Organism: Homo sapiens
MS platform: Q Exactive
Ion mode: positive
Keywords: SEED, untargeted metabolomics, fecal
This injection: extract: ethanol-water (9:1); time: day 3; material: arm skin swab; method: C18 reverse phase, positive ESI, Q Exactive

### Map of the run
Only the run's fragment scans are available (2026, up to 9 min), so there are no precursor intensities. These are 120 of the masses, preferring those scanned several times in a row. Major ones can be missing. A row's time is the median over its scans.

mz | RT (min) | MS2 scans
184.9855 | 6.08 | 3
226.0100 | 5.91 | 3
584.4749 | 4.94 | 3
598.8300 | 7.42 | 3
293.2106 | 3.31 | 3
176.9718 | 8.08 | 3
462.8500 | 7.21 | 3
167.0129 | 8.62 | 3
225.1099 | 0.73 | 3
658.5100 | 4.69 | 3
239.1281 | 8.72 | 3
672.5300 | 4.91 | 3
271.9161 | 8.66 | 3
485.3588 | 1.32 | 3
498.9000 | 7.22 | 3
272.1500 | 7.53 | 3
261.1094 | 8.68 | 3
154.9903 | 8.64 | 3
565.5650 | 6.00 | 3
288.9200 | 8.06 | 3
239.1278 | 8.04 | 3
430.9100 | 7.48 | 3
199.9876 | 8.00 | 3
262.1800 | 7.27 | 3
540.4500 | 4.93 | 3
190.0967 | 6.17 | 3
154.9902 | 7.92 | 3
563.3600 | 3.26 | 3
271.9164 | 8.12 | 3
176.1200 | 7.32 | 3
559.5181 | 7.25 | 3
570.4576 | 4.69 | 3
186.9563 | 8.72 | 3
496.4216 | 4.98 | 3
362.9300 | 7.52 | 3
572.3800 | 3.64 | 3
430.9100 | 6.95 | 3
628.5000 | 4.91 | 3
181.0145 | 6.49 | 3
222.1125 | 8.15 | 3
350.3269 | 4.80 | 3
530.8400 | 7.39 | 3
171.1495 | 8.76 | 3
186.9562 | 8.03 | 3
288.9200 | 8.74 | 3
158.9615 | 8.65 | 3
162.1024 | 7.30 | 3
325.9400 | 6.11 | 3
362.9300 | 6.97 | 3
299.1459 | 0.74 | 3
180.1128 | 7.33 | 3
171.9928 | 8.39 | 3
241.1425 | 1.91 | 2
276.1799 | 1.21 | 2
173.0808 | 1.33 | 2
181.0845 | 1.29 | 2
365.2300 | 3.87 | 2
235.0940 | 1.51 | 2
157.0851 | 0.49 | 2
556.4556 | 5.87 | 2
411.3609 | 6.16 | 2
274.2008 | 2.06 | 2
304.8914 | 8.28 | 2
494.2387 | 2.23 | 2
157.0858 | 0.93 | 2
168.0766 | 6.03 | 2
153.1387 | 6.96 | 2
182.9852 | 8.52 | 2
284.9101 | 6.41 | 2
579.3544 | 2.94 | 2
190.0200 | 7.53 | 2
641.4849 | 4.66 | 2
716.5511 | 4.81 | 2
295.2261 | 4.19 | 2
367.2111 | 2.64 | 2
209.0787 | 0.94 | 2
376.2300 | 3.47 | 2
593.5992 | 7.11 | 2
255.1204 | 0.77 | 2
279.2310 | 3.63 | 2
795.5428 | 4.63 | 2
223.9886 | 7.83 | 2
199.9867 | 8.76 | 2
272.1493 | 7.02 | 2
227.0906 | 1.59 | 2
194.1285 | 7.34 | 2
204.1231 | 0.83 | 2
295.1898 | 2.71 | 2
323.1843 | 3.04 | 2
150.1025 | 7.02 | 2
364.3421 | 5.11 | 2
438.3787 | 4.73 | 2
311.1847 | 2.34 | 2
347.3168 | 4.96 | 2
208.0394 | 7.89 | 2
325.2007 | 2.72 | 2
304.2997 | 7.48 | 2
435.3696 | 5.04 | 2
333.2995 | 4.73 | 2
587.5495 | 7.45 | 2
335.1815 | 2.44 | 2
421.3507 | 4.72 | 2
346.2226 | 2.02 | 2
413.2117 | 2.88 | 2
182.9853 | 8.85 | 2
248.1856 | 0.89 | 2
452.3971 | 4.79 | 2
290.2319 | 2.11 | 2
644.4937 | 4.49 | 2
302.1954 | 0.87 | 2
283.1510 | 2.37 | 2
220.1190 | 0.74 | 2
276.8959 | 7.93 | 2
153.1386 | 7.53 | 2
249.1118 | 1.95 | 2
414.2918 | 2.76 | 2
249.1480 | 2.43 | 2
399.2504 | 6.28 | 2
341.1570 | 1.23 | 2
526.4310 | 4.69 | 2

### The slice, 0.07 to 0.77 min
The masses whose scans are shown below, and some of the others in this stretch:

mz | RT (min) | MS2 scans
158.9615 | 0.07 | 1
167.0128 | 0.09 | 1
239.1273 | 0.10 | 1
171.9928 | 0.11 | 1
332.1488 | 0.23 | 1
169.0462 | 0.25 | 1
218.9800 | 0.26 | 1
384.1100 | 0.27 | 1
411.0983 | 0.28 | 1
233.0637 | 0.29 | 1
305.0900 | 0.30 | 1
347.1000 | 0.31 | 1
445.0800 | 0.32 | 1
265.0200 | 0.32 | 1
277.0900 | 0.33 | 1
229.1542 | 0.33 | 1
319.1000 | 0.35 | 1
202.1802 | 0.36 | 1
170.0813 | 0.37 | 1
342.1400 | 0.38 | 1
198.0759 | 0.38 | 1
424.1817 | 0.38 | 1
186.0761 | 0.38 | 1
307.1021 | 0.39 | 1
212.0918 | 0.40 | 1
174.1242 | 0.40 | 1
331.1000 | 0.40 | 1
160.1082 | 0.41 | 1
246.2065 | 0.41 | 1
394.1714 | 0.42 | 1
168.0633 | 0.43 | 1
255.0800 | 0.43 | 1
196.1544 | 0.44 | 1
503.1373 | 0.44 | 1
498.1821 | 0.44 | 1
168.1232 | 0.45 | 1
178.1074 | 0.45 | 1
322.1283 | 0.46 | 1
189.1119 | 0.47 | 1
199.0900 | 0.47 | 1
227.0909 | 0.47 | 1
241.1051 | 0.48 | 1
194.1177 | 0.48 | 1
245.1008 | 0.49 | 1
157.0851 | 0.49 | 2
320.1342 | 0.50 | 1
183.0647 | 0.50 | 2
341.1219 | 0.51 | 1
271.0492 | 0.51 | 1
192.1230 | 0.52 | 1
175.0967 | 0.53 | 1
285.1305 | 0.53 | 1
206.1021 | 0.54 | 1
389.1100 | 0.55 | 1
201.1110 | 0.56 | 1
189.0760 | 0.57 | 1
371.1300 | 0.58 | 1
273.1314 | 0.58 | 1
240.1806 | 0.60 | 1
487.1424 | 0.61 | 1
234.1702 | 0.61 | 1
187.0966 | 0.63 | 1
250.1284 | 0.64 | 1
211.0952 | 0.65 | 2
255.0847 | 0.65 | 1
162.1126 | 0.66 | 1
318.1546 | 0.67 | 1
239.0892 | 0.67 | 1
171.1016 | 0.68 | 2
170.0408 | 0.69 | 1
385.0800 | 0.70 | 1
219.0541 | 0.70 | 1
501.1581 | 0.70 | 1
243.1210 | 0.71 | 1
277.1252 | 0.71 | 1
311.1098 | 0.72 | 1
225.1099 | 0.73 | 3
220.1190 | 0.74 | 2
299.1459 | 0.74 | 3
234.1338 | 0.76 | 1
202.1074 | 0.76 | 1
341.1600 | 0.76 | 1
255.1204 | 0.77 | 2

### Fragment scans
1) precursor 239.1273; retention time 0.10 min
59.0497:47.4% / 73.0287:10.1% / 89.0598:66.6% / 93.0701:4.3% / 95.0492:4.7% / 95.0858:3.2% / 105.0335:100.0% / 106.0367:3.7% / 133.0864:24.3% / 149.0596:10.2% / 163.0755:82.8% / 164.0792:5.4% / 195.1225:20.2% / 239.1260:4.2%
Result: Ion C13H19O4+, likely [M+H]+ of C13H18O4; structure open. Confidence 0.94.
Possible structures for C13H18O4 [M+H]+ (probability): 2-[2-(2-methoxyethoxy)ethoxy]-1-phenylethanone, COCCOCCOCC(=O)c1ccccc1 0.14; 1-(2-hydroxypropoxy)propan-2-yl benzoate, CC(O)COCC(C)OC(=O)c1ccccc1 0.09; other 0.77
Peak assignments: m/z 59.0497 C3H7O+; m/z 73.0287 C3H5O2+; m/z 89.0598 C4H9O2+; m/z 93.0701 C7H9+; m/z 95.0492 C6H7O+; m/z 105.0335 C7H5O+; m/z 133.0864 C6H13O3+; m/z 149.0596 C9H9O2+; m/z 163.0755 C10H11O2+; m/z 239.1260 C13H19O4+ precursor

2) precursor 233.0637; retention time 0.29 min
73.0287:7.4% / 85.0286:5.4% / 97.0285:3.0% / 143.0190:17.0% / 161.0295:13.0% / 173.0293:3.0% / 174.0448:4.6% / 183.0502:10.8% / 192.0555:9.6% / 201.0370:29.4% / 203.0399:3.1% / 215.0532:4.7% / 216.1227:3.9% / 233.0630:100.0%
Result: Ion C7H14NaO7+, likely [M+Na]+ of C7H14O7; structure open. Confidence 0.92. Class: Organooxygen compounds.
Peak assignments: m/z 73.0287 C3H5O2+; m/z 85.0286 C4H5O2+; m/z 97.0285 C5H5O2+; m/z 183.0502 C5H11O7+; m/z 201.0370 C6H10NaO6+; m/z 215.0532 C7H12NaO6+; m/z 233.0630 C7H14NaO7+ precursor

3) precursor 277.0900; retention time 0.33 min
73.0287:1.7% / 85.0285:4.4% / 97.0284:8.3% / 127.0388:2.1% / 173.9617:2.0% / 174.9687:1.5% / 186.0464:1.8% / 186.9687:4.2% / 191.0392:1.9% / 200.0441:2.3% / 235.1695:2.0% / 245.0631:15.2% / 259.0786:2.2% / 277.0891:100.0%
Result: Ion C9H18NaO8+, likely [M+Na]+ of C9H18O8; structure open. Confidence 0.93.
Possible structures for C9H18O8 [M+Na]+ (probability): 2-methoxy-6-(1,2,3-trihydroxypropyl)oxane-3,4,5-triol, COC1OC(C(O)C(O)CO)C(O)C(O)C1O 0.10; COC1(CO)OC(C(O)CO)C(O)C(O)C1O (in silico) 0.05; other 0.85
Peak assignments: m/z 73.0287 C3H5O2+; m/z 85.0285 C4H5O2+; m/z 97.0284 C5H5O2+; m/z 127.0388 C6H7O3+; m/z 245.0631 C8H14NaO7+; m/z 259.0786 C9H16NaO7+; m/z 277.0891 C9H18NaO8+ precursor

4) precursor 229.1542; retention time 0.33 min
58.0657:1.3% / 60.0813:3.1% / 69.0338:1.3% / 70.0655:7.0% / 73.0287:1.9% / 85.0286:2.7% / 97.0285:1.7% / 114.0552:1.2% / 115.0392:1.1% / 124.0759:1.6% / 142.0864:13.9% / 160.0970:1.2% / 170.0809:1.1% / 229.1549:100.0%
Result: Composition C11H21N2O3+; not identified further. Confidence 0.93.
Peak assignments: m/z 58.0657 C3H8N+; m/z 60.0813 C3H10N+; m/z 69.0338 C4H5O+; m/z 70.0655 C4H8N+; m/z 73.0287 C3H5O2+; m/z 85.0286 C4H5O2+; m/z 97.0285 C5H5O2+; m/z 114.0552 C5H8NO2+; m/z 115.0392 C5H7O3+; m/z 124.0759 C7H10NO+; m/z 142.0864 C7H12NO2+; m/z 160.0970 C7H14NO3+; m/z 170.0809 C8H12NO3+; m/z 229.1549 C11H21N2O3+ precursor

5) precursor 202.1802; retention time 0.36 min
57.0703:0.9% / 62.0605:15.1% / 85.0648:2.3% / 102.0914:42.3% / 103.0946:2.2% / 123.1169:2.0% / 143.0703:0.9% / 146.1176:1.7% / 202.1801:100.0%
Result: Level 2: 4-Hydroxy-1-(2-hydroxyethyl)-2,2,6,6-tetramethylpiperidine | C11H23NO2 | [M+H]+ | CC1(C)CC(O)CC(C)(C)N1CCO.
Peak assignments: m/z 62.0605 C2H8NO+; m/z 85.0648 C5H9O+; m/z 102.0914 C5H12NO+; m/z 123.1169 C9H15+; m/z 146.1176 C7H16NO2+; m/z 202.1801 C11H24NO2+ precursor

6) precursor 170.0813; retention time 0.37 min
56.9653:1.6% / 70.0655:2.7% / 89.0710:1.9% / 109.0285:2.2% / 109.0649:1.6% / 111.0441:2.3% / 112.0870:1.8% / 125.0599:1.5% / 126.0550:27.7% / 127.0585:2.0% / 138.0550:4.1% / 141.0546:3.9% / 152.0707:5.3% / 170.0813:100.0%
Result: Composition C8H12NO3+; not identified further. Confidence 0.99.
Peak assignments: m/z 70.0655 C4H8N+; m/z 109.0285 C6H5O2+; m/z 109.0649 C7H9O+; m/z 111.0441 C6H7O2+; m/z 125.0599 C7H9O2+; m/z 126.0550 C6H8NO2+; m/z 138.0550 C7H8NO2+; m/z 141.0546 C7H9O3+; m/z 152.0707 C8H10NO2+; m/z 170.0813 C8H12NO3+ precursor

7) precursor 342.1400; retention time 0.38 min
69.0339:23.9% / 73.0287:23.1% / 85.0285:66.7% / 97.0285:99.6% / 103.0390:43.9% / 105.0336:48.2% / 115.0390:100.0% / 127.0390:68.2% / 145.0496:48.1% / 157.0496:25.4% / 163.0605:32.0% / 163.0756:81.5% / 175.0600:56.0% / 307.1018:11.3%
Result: Ion C12H24NO10+, likely [M+NH4]+ of C12H20O10; structure open. Confidence 0.97.
Peak assignments: m/z 69.0339 C4H5O+; m/z 73.0287 C3H5O2+; m/z 85.0285 C4H5O2+; m/z 97.0285 C5H5O2+; m/z 103.0390 C4H7O3+; m/z 105.0336 C7H5O+; m/z 115.0390 C5H7O3+; m/z 127.0390 C6H7O3+; m/z 145.0496 C6H9O4+; m/z 157.0496 C7H9O4+; m/z 163.0605 C6H11O5+; m/z 163.0756 C10H11O2+; m/z 175.0600 C7H11O5+; m/z 307.1018 C12H19O9+

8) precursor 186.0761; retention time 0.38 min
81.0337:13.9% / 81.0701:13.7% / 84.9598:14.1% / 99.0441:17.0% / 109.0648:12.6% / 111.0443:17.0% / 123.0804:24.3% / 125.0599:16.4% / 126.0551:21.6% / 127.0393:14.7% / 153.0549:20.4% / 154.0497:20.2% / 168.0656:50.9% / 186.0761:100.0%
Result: Composition C8H12NO4+; not identified further. Confidence 0.99.
Peak assignments: m/z 81.0337 C5H5O+; m/z 81.0701 C6H9+; m/z 99.0441 C5H7O2+; m/z 109.0648 C7H9O+; m/z 111.0443 C6H7O2+; m/z 125.0599 C7H9O2+; m/z 126.0551 C6H8NO2+; m/z 127.0393 C6H7O3+; m/z 154.0497 C7H8NO3+; m/z 168.0656 C8H10NO3+; m/z 186.0761 C8H12NO4+ precursor

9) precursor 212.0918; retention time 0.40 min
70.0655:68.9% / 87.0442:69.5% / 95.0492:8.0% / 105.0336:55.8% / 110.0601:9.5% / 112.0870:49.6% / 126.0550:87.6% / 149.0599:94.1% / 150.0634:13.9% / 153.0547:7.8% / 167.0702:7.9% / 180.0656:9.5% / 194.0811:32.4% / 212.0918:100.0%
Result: Composition C10H14NO4+; not identified further. Confidence 0.99.
Possible structures for C10H13NO4 [M+H]+ (probability): 4-(3-hydroxy-2-methyl-4-oxo-1-pyridinyl)butanoic acid, Cc1c(O)c(=O)ccn1CCCC(=O)O 0.26; other 0.74
Peak assignments: m/z 70.0655 C4H8N+; m/z 87.0442 C4H7O2+; m/z 95.0492 C6H7O+; m/z 105.0336 C7H5O+; m/z 110.0601 C6H8NO+; m/z 126.0550 C6H8NO2+; m/z 149.0599 C9H9O2+; m/z 153.0547 C8H9O3+; m/z 167.0702 C9H11O3+; m/z 180.0656 C9H10NO3+; m/z 194.0811 C10H12NO3+; m/z 212.0918 C10H14NO4+ precursor

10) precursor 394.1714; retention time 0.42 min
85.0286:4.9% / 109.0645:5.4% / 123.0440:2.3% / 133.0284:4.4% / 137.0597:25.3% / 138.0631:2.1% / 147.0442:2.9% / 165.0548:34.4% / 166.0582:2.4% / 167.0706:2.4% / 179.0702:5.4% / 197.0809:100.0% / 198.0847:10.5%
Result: Ion C16H28NO10+, likely [M+NH4]+ of C16H24O10; structure open. Confidence 1.00.
Possible structures for C16H24O10 [M+NH4]+ (probability): Guaiacylglycerol 2-glucoside, COc1cc(C(O)C(CO)OC2OC(CO)C(O)C(O)C2O)ccc1O 0.06; COc1cc(C(O)C(O)CO)ccc1OC1OC(CO)C(O)C(O)C1O 0.06; other 0.88
Peak assignments: m/z 85.0286 C4H5O2+; m/z 109.0645 C7H9O+; m/z 133.0284 C8H5O2+; m/z 137.0597 C8H9O2+; m/z 165.0548 C9H9O3+; m/z 179.0702 C10H11O3+; m/z 197.0809 C10H13O4+

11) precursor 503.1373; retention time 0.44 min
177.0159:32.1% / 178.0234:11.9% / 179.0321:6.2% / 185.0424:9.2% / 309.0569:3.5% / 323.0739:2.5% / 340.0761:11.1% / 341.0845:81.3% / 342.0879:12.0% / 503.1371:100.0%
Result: Ion C19H28NaO14+, likely [M+Na]+ of C19H28O14; structure open. Confidence 0.99. Class: Organooxygen compounds.
Possible structures for C19H28O14 [M+Na]+ (probability): COc1cc(O)cc(OC2OC(CO)C(O)C(O)C2O)c1OC1OC(CO)C(O)C(O)C1O (in silico) 0.11; COc1c(OC2OC(CO)C(O)C(O)C2O)ccc(OC2OC(CO)C(O)C(O)C2O)c1O (in silico) 0.04; COc1cc(OC2OC(CO)C(O)C(O)C2O)cc(O)c1OC1OC(CO)C(O)C(O)C1O (in silico) 0.04; other 0.81
Peak assignments: m/z 177.0159 C7H6NaO4+; m/z 178.0234 C7H7NaO4+•; m/z 179.0321 C7H8NaO4+; m/z 185.0424 C6H10NaO5+; m/z 309.0569 C12H14NaO8+; m/z 340.0761 C13H17NaO9+•; m/z 341.0845 C13H18NaO9+; m/z 503.1371 C19H28NaO14+ precursor

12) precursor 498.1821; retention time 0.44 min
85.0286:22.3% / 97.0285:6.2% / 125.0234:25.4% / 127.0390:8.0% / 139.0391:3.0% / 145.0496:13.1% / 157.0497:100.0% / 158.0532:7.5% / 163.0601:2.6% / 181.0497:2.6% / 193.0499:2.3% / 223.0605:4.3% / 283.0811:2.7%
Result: Appears at about the same time as scan 11, and the two masses fit one molecule, C19H28O14, as [M+Na]+ there and [M+NH4]+ here. So this ion is probably C19H32NO14+.
Peak assignments: m/z 85.0286 C4H5O2+; m/z 97.0285 C5H5O2+; m/z 127.0390 C6H7O3+; m/z 139.0391 C7H7O3+; m/z 145.0496 C6H9O4+; m/z 157.0497 C7H9O4+; m/z 163.0601 C6H11O5+; m/z 181.0497 C9H9O4+; m/z 223.0605 C11H11O5+

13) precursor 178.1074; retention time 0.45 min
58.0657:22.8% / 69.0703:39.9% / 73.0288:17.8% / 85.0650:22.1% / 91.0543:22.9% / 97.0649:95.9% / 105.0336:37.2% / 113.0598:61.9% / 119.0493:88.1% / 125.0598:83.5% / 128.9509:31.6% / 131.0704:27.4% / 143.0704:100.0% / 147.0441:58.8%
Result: Composition C7H16NO4+; not identified further. Confidence 1.00.
Peak assignments: m/z 69.0703 C5H9+; m/z 73.0288 C3H5O2+; m/z 85.0650 C5H9O+; m/z 97.0649 C6H9O+; m/z 113.0598 C6H9O2+; m/z 125.0598 C7H9O2+; m/z 131.0704 C6H11O3+; m/z 143.0704 C7H11O3+

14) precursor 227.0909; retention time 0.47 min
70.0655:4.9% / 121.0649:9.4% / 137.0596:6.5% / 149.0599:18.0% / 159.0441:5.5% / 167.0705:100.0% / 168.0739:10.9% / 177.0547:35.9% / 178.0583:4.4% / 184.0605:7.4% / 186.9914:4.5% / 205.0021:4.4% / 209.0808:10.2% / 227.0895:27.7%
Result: Ion C11H15O5+, likely [M+H]+ of C11H14O5; structure open. Confidence 0.97.
Peak assignments: m/z 121.0649 C8H9O+; m/z 137.0596 C8H9O2+; m/z 149.0599 C9H9O2+; m/z 159.0441 C10H7O2+; m/z 167.0705 C9H11O3+; m/z 177.0547 C10H9O3+; m/z 209.0808 C11H13O4+; m/z 227.0895 C11H15O5+ precursor

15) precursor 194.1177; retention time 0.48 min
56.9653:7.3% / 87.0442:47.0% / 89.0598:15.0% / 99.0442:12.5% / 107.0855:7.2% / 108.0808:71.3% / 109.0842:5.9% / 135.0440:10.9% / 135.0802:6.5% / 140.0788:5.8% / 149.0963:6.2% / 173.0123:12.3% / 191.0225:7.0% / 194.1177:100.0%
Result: Composition C11H16NO2+; not identified further. Confidence 0.99.
Peak assignments: m/z 87.0442 C4H7O2+; m/z 99.0442 C5H7O2+; m/z 107.0855 C8H11+; m/z 108.0808 C7H10N+; m/z 135.0440 C8H7O2+; m/z 135.0802 C9H11O+; m/z 149.0963 C10H13O+; m/z 194.1177 C11H16NO2+ precursor

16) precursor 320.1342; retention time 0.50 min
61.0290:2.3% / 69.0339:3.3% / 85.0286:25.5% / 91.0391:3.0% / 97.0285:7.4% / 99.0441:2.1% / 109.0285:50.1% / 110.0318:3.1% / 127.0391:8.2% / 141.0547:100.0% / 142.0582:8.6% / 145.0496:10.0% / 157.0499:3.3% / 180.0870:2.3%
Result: Ion C13H22NO8+, likely [M+NH4]+ of C13H18O8; structure open. Confidence 1.00. Class: Organooxygen compounds.
Possible structures for C13H18O8 [M+NH4]+ (probability): Methoxybenzenediol + O-Hex, COc1cc(O)ccc1OC1OC(CO)C(O)C(O)C1O 0.26; COc1cc(O)cc(OC2OC(CO)C(O)C(O)C2O)c1 0.13; Tachioside, COc1cc(OC2OC(CO)C(O)C(O)C2O)ccc1O 0.12; COc1ccc(O)c(OC2OC(CO)C(O)C(O)C2O)c1 0.07; COc1c(O)cccc1OC1OC(CO)C(O)C(O)C1O 0.06; other 0.36
Peak assignments: m/z 85.0286 C4H5O2+; m/z 97.0285 C5H5O2+; m/z 109.0285 C6H5O2+; m/z 127.0391 C6H7O3+; m/z 141.0547 C7H9O3+; m/z 145.0496 C6H9O4+

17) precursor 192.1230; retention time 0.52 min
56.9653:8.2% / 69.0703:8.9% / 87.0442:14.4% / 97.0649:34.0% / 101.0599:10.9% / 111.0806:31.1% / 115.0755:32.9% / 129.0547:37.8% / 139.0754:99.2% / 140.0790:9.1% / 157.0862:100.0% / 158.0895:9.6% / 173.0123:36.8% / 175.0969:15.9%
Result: Composition C8H18NO4+; not identified further. Confidence 1.00.
Peak assignments: m/z 69.0703 C5H9+; m/z 87.0442 C4H7O2+; m/z 97.0649 C6H9O+; m/z 101.0599 C5H9O2+; m/z 111.0806 C7H11O+; m/z 115.0755 C6H11O2+; m/z 129.0547 C6H9O3+; m/z 139.0754 C8H11O2+; m/z 157.0862 C8H13O3+; m/z 175.0969 C8H15O4+

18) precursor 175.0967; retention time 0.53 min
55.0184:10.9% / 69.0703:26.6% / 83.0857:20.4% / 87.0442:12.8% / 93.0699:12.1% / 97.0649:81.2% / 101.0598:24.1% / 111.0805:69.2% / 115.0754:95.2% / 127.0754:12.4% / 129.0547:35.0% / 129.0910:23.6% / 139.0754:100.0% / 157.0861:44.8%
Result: Composition C8H15O4+; not identified further. Confidence 1.00.
Peak assignments: m/z 55.0184 C3H3O+; m/z 69.0703 C5H9+; m/z 83.0857 C6H11+; m/z 87.0442 C4H7O2+; m/z 93.0699 C7H9+; m/z 97.0649 C6H9O+; m/z 101.0598 C5H9O2+; m/z 111.0805 C7H11O+; m/z 115.0754 C6H11O2+; m/z 127.0754 C7H11O2+; m/z 129.0547 C6H9O3+; m/z 129.0910 C7H13O2+; m/z 139.0754 C8H11O2+; m/z 157.0861 C8H13O3+

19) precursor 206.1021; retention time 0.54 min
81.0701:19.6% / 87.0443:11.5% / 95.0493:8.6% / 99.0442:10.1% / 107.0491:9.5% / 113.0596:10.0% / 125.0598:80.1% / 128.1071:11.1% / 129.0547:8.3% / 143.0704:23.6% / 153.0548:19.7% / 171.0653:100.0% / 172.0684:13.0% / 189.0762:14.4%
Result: Ion C8H16NO5+, likely [M+NH4]+ of C8H12O5; structure open. Confidence 0.98.
Peak assignments: m/z 81.0701 C6H9+; m/z 87.0443 C4H7O2+; m/z 95.0493 C6H7O+; m/z 99.0442 C5H7O2+; m/z 107.0491 C7H7O+; m/z 113.0596 C6H9O2+; m/z 125.0598 C7H9O2+; m/z 129.0547 C6H9O3+; m/z 143.0704 C7H11O3+; m/z 153.0548 C8H9O3+; m/z 171.0653 C8H11O4+; m/z 189.0762 C8H13O5+

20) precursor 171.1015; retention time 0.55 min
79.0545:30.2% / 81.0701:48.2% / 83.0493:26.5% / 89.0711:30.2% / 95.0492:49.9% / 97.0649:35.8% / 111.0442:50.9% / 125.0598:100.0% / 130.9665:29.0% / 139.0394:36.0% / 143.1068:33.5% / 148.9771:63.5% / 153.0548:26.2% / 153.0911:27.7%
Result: Ion C9H15O3+, likely [M+H]+ of C9H14O3; structure open. Confidence 0.91.
Peak assignments: m/z 79.0545 C6H7+; m/z 81.0701 C6H9+; m/z 83.0493 C5H7O+; m/z 95.0492 C6H7O+; m/z 97.0649 C6H9O+; m/z 111.0442 C6H7O2+; m/z 125.0598 C7H9O2+; m/z 143.1068 C8H15O2+; m/z 153.0911 C9H13O2+

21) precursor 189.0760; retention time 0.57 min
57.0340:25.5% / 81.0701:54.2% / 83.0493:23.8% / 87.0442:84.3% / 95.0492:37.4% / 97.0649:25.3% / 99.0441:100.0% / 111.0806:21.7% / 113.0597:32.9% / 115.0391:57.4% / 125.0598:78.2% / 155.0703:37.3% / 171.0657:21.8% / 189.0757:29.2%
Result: Comes out with scan 19, and together they fit one molecule, C8H12O5, as [M+NH4]+ there and [M+H]+ here. The ion is then C8H13O5+.
Peak assignments: m/z 57.0340 C3H5O+; m/z 81.0701 C6H9+; m/z 83.0493 C5H7O+; m/z 87.0442 C4H7O2+; m/z 95.0492 C6H7O+; m/z 97.0649 C6H9O+; m/z 99.0441 C5H7O2+; m/z 111.0806 C7H11O+; m/z 113.0597 C6H9O2+; m/z 115.0391 C5H7O3+; m/z 125.0598 C7H9O2+; m/z 171.0657 C8H11O4+; m/z 189.0757 C8H13O5+ precursor

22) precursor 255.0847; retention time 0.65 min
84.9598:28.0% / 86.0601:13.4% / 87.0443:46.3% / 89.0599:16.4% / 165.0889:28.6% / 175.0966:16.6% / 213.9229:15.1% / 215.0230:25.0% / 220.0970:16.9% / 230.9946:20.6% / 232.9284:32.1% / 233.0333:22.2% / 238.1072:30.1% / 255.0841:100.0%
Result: Small ions: 89.0599 C4H9O2+, 87.0443 C4H7O2+, 86.0601 C4H8NO+. Commonly read as 89.0599 (polyethylene glycol unit), though other structures fit.

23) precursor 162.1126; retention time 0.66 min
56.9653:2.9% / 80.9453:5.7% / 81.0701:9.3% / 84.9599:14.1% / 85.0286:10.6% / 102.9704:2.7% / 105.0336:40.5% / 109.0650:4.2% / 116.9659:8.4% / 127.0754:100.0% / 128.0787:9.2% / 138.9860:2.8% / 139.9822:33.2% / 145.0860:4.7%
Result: Ion C7H16NO3+, likely [M+NH4]+ of C7H12O3; structure open. Confidence 0.95.
Peak assignments: m/z 81.0701 C6H9+; m/z 85.0286 C4H5O2+; m/z 109.0650 C7H9O+; m/z 127.0754 C7H11O2+; m/z 145.0860 C7H13O3+

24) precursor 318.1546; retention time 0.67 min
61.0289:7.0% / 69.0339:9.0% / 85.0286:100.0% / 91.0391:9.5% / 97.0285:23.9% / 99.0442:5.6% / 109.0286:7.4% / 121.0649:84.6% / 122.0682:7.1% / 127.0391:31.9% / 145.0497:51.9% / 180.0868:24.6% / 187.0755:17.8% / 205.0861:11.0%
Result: Composition C14H24NO7+; not identified further. Confidence 1.00. Class: Organooxygen compounds.
Peak assignments: m/z 61.0289 C2H5O2+; m/z 69.0339 C4H5O+; m/z 85.0286 C4H5O2+; m/z 91.0391 C3H7O3+; m/z 97.0285 C5H5O2+; m/z 99.0442 C5H7O2+; m/z 109.0286 C6H5O2+; m/z 121.0649 C8H9O+; m/z 127.0391 C6H7O3+; m/z 145.0497 C6H9O4+; m/z 180.0868 C6H14NO5+; m/z 187.0755 C12H11O2+; m/z 205.0861 C12H13O3+

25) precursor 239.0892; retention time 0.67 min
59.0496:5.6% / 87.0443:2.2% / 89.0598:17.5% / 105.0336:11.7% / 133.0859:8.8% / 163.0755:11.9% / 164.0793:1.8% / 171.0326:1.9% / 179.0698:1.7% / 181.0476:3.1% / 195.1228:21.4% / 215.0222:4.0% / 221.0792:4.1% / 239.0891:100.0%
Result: Tentative composition C10H16NaO5+. A better scan would help confirm this. Confidence 0.70.
Peak assignments: m/z 59.0496 C3H7O+; m/z 87.0443 C4H7O2+; m/z 89.0598 C4H9O2+; m/z 105.0336 C7H5O+; m/z 133.0859 C6H13O3+; m/z 163.0755 C10H11O2+; m/z 179.0698 C10H11O3+; m/z 181.0476 C7H10NaO4+; m/z 221.0792 C10H14NaO4+; m/z 239.0891 C10H16NaO5+ precursor

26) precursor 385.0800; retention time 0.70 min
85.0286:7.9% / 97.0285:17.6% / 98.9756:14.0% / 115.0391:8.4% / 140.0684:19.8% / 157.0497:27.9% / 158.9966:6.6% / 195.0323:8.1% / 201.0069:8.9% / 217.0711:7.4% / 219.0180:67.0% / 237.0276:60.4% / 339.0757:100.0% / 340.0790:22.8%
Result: Mass differences fit CH2O2 to 339.0757. Small ions: 115.0391 C5H7O3+, 85.0286 C4H5O2+. Candidate ion formulas, none certain: C14H17N4O7S+ 0.14.

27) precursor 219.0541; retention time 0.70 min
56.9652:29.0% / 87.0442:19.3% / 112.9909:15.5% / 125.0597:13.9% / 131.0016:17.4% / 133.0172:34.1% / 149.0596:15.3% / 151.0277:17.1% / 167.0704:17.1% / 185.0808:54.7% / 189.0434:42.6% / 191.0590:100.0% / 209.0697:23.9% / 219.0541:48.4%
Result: Likely calcium adduct ion: CaC7H15O5+. A better scan would help confirm this. Confidence 0.95.

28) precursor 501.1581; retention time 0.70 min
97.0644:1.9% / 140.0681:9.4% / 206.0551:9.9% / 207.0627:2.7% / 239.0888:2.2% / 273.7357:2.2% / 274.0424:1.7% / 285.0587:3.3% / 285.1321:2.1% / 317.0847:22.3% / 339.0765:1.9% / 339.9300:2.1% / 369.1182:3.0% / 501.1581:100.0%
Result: Ion C20H30NaO13+, likely [M+Na]+ of C20H30O13; structure open. Confidence 0.91. Class: Organooxygen compounds. A better scan would help confirm this.
Peak assignments: m/z 97.0644 C6H9O+; m/z 206.0551 C9H11NaO4+•; m/z 207.0627 C9H12NaO4+; m/z 239.0888 C10H16NaO5+; m/z 317.0847 C11H18NaO9+; m/z 369.1182 C17H21O9+; m/z 501.1581 C20H30NaO13+ precursor

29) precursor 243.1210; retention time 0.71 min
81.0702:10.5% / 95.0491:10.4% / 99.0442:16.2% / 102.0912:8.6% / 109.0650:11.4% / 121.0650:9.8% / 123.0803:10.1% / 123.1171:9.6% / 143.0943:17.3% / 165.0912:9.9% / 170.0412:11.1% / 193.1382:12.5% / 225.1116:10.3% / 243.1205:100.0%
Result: Mass differences fit H2O to 225.1116. Small ions: 123.1171 C9H15+, 81.0702 C6H9+.

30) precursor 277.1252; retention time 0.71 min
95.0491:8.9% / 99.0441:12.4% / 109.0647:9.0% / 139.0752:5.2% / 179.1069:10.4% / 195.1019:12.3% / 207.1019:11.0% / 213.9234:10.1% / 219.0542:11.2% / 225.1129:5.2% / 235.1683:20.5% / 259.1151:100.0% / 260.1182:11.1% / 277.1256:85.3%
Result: Ion C10H22NaO7+, likely [M+Na]+ of C10H22O7; structure open. A better scan would help confirm this. Confidence 0.81.
Peak assignments: m/z 95.0491 C6H7O+; m/z 99.0441 C5H7O2+; m/z 109.0647 C7H9O+; m/z 139.0752 C8H11O2+; m/z 259.1151 C10H20NaO6+; m/z 277.1256 C10H22NaO7+ precursor

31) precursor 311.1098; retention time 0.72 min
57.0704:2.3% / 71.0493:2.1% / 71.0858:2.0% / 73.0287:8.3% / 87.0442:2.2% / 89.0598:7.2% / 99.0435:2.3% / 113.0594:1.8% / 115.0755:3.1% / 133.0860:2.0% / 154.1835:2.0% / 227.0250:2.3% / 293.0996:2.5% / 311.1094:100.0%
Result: Tentative composition C13H20NaO7+. Confidence 0.60.
Possible structures for C13H20O7 [M+Na]+ (probability): CC1(C)OCC(C2OC(=O)C(O)C3OC(C)(C)OC23)O1 0.26; CC1(C)OCC(C2OC(C)(C)OC3C(O)C(=O)OC23)O1 0.03; other 0.71
Peak assignments: m/z 57.0704 C4H9+; m/z 71.0493 C4H7O+; m/z 71.0858 C5H11+; m/z 73.0287 C3H5O2+; m/z 87.0442 C4H7O2+; m/z 89.0598 C4H9O2+; m/z 99.0435 C5H7O2+; m/z 113.0594 C6H9O2+; m/z 115.0755 C6H11O2+; m/z 133.0860 C6H13O3+; m/z 293.0996 C13H18NaO6+; m/z 311.1094 C13H20NaO7+ precursor

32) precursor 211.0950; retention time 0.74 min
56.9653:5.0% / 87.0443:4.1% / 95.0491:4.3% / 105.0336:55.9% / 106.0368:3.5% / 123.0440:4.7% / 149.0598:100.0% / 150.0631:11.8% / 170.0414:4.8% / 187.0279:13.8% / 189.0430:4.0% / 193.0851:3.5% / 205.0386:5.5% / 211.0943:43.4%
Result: [M+H]+ of C11H14O4; a weak lead is 2-(2-Hydroxyethoxy)ethyl benzoate, O=C(OCCOCCO)c1ccccc1 or something close to it. Confidence 0.52. Class: Benzene and substituted derivatives.
Possible structures for C11H14O4 [M+H]+ (probability): 2-(2-Hydroxyethoxy)ethyl benzoate, O=C(OCCOCCO)c1ccccc1 0.42; other 0.58
Peak assignments: m/z 87.0443 C4H7O2+; m/z 95.0491 C6H7O+; m/z 105.0336 C7H5O+; m/z 123.0440 C7H7O2+; m/z 149.0598 C9H9O2+; m/z 211.0943 C11H15O4+ precursor

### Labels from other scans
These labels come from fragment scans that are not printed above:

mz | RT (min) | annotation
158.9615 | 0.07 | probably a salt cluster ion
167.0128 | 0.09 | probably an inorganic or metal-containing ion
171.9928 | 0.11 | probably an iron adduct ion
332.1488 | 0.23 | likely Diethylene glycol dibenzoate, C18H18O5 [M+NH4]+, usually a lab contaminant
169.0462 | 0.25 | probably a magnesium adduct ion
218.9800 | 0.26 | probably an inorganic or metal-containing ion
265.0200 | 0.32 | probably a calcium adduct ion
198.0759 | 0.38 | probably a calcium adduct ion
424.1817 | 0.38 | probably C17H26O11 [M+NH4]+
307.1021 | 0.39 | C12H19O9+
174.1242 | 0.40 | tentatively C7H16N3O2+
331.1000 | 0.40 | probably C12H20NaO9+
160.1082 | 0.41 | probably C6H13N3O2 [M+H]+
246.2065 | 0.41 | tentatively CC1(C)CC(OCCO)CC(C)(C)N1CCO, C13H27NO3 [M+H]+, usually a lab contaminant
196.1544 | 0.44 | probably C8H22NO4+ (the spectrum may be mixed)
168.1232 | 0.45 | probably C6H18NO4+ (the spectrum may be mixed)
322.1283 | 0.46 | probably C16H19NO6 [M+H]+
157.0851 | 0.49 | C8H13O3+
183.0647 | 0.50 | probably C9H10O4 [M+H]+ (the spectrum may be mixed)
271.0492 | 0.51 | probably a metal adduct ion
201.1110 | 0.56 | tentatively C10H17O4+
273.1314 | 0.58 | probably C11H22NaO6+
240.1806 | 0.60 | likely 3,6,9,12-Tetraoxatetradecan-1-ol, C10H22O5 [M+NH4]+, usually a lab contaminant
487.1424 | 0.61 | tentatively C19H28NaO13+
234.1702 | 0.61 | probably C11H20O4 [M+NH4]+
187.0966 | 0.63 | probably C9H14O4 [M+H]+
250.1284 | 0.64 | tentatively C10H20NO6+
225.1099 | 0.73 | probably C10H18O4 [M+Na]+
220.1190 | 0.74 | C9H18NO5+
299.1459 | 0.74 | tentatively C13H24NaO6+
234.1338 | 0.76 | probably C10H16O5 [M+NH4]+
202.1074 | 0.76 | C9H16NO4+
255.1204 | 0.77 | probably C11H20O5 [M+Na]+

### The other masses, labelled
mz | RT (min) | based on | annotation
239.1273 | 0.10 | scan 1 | probably C13H18O4 [M+H]+
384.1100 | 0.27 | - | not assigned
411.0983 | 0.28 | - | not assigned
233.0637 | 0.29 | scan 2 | probably C7H14O7 [M+Na]+
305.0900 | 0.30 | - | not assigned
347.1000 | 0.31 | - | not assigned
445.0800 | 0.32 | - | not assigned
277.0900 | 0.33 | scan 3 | probably C9H18O8 [M+Na]+
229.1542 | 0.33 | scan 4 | C11H21N2O3+
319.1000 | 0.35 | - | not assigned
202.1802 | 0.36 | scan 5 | putatively 4-Hydroxy-1-(2-hydroxyethyl)-2,2,6,6-tetramethylpiperidine, C11H23NO2 [M+H]+, usually a lab contaminant
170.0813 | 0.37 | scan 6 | C8H12NO3+
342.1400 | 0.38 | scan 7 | probably C12H20O10 [M+NH4]+
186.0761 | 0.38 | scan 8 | C8H12NO4+
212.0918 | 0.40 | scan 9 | C10H14NO4+
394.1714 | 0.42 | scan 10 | probably C16H24O10 [M+NH4]+
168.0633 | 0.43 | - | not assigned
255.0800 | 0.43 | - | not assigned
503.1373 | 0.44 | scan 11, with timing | probably [M+Na]+ of the molecule that gives 498.1821 (C19H28O14)
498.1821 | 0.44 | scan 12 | probably C19H28O14 [M+NH4]+
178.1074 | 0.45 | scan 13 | C7H16NO4+
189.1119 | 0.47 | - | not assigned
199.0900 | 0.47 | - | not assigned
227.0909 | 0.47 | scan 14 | probably C11H14O5 [M+H]+
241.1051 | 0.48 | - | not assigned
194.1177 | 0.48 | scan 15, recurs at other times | C11H16NO2+ (perhaps background, or a peak's tail)
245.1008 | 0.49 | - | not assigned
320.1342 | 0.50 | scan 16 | probably C13H18O8 [M+NH4]+
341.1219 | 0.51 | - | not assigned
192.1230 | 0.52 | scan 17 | C8H18NO4+
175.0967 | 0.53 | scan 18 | C8H15O4+
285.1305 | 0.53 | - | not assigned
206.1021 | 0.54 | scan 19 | probably C8H12O5 [M+NH4]+
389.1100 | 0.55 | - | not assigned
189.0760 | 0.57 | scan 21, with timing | probably [M+H]+ of the molecule that gives 206.1021 (C8H12O5)
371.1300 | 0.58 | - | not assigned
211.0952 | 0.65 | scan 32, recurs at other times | tentatively 2-(2-Hydroxyethoxy)ethyl benzoate or an isomer, C11H14O4 [M+H]+, usually a lab contaminant (perhaps background, or a peak's tail)
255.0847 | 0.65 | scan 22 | not assigned
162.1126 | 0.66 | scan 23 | probably C7H12O3 [M+NH4]+
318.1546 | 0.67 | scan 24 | C14H24NO7+
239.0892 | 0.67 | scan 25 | tentatively C10H16NaO5+
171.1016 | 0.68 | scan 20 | probably C9H14O3 [M+H]+
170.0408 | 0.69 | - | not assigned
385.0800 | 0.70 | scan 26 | not assigned
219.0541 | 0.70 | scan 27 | probably a calcium adduct ion
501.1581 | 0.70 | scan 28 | probably C20H30O13 [M+Na]+
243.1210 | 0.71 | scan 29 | not assigned
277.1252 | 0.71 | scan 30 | probably C10H22O7 [M+Na]+
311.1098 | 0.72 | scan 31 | tentatively C13H20NaO7+
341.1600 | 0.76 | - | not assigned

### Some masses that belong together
- At 0.44 min, 2 masses probably come from one molecule, C19H28O14: 498.1821 [M+NH4]+ and 503.1373 [M+Na]+.
- At 0.54 min, 2 masses probably come from one molecule, C8H12O5: 206.1021 [M+NH4]+ and 189.0760 [M+H]+.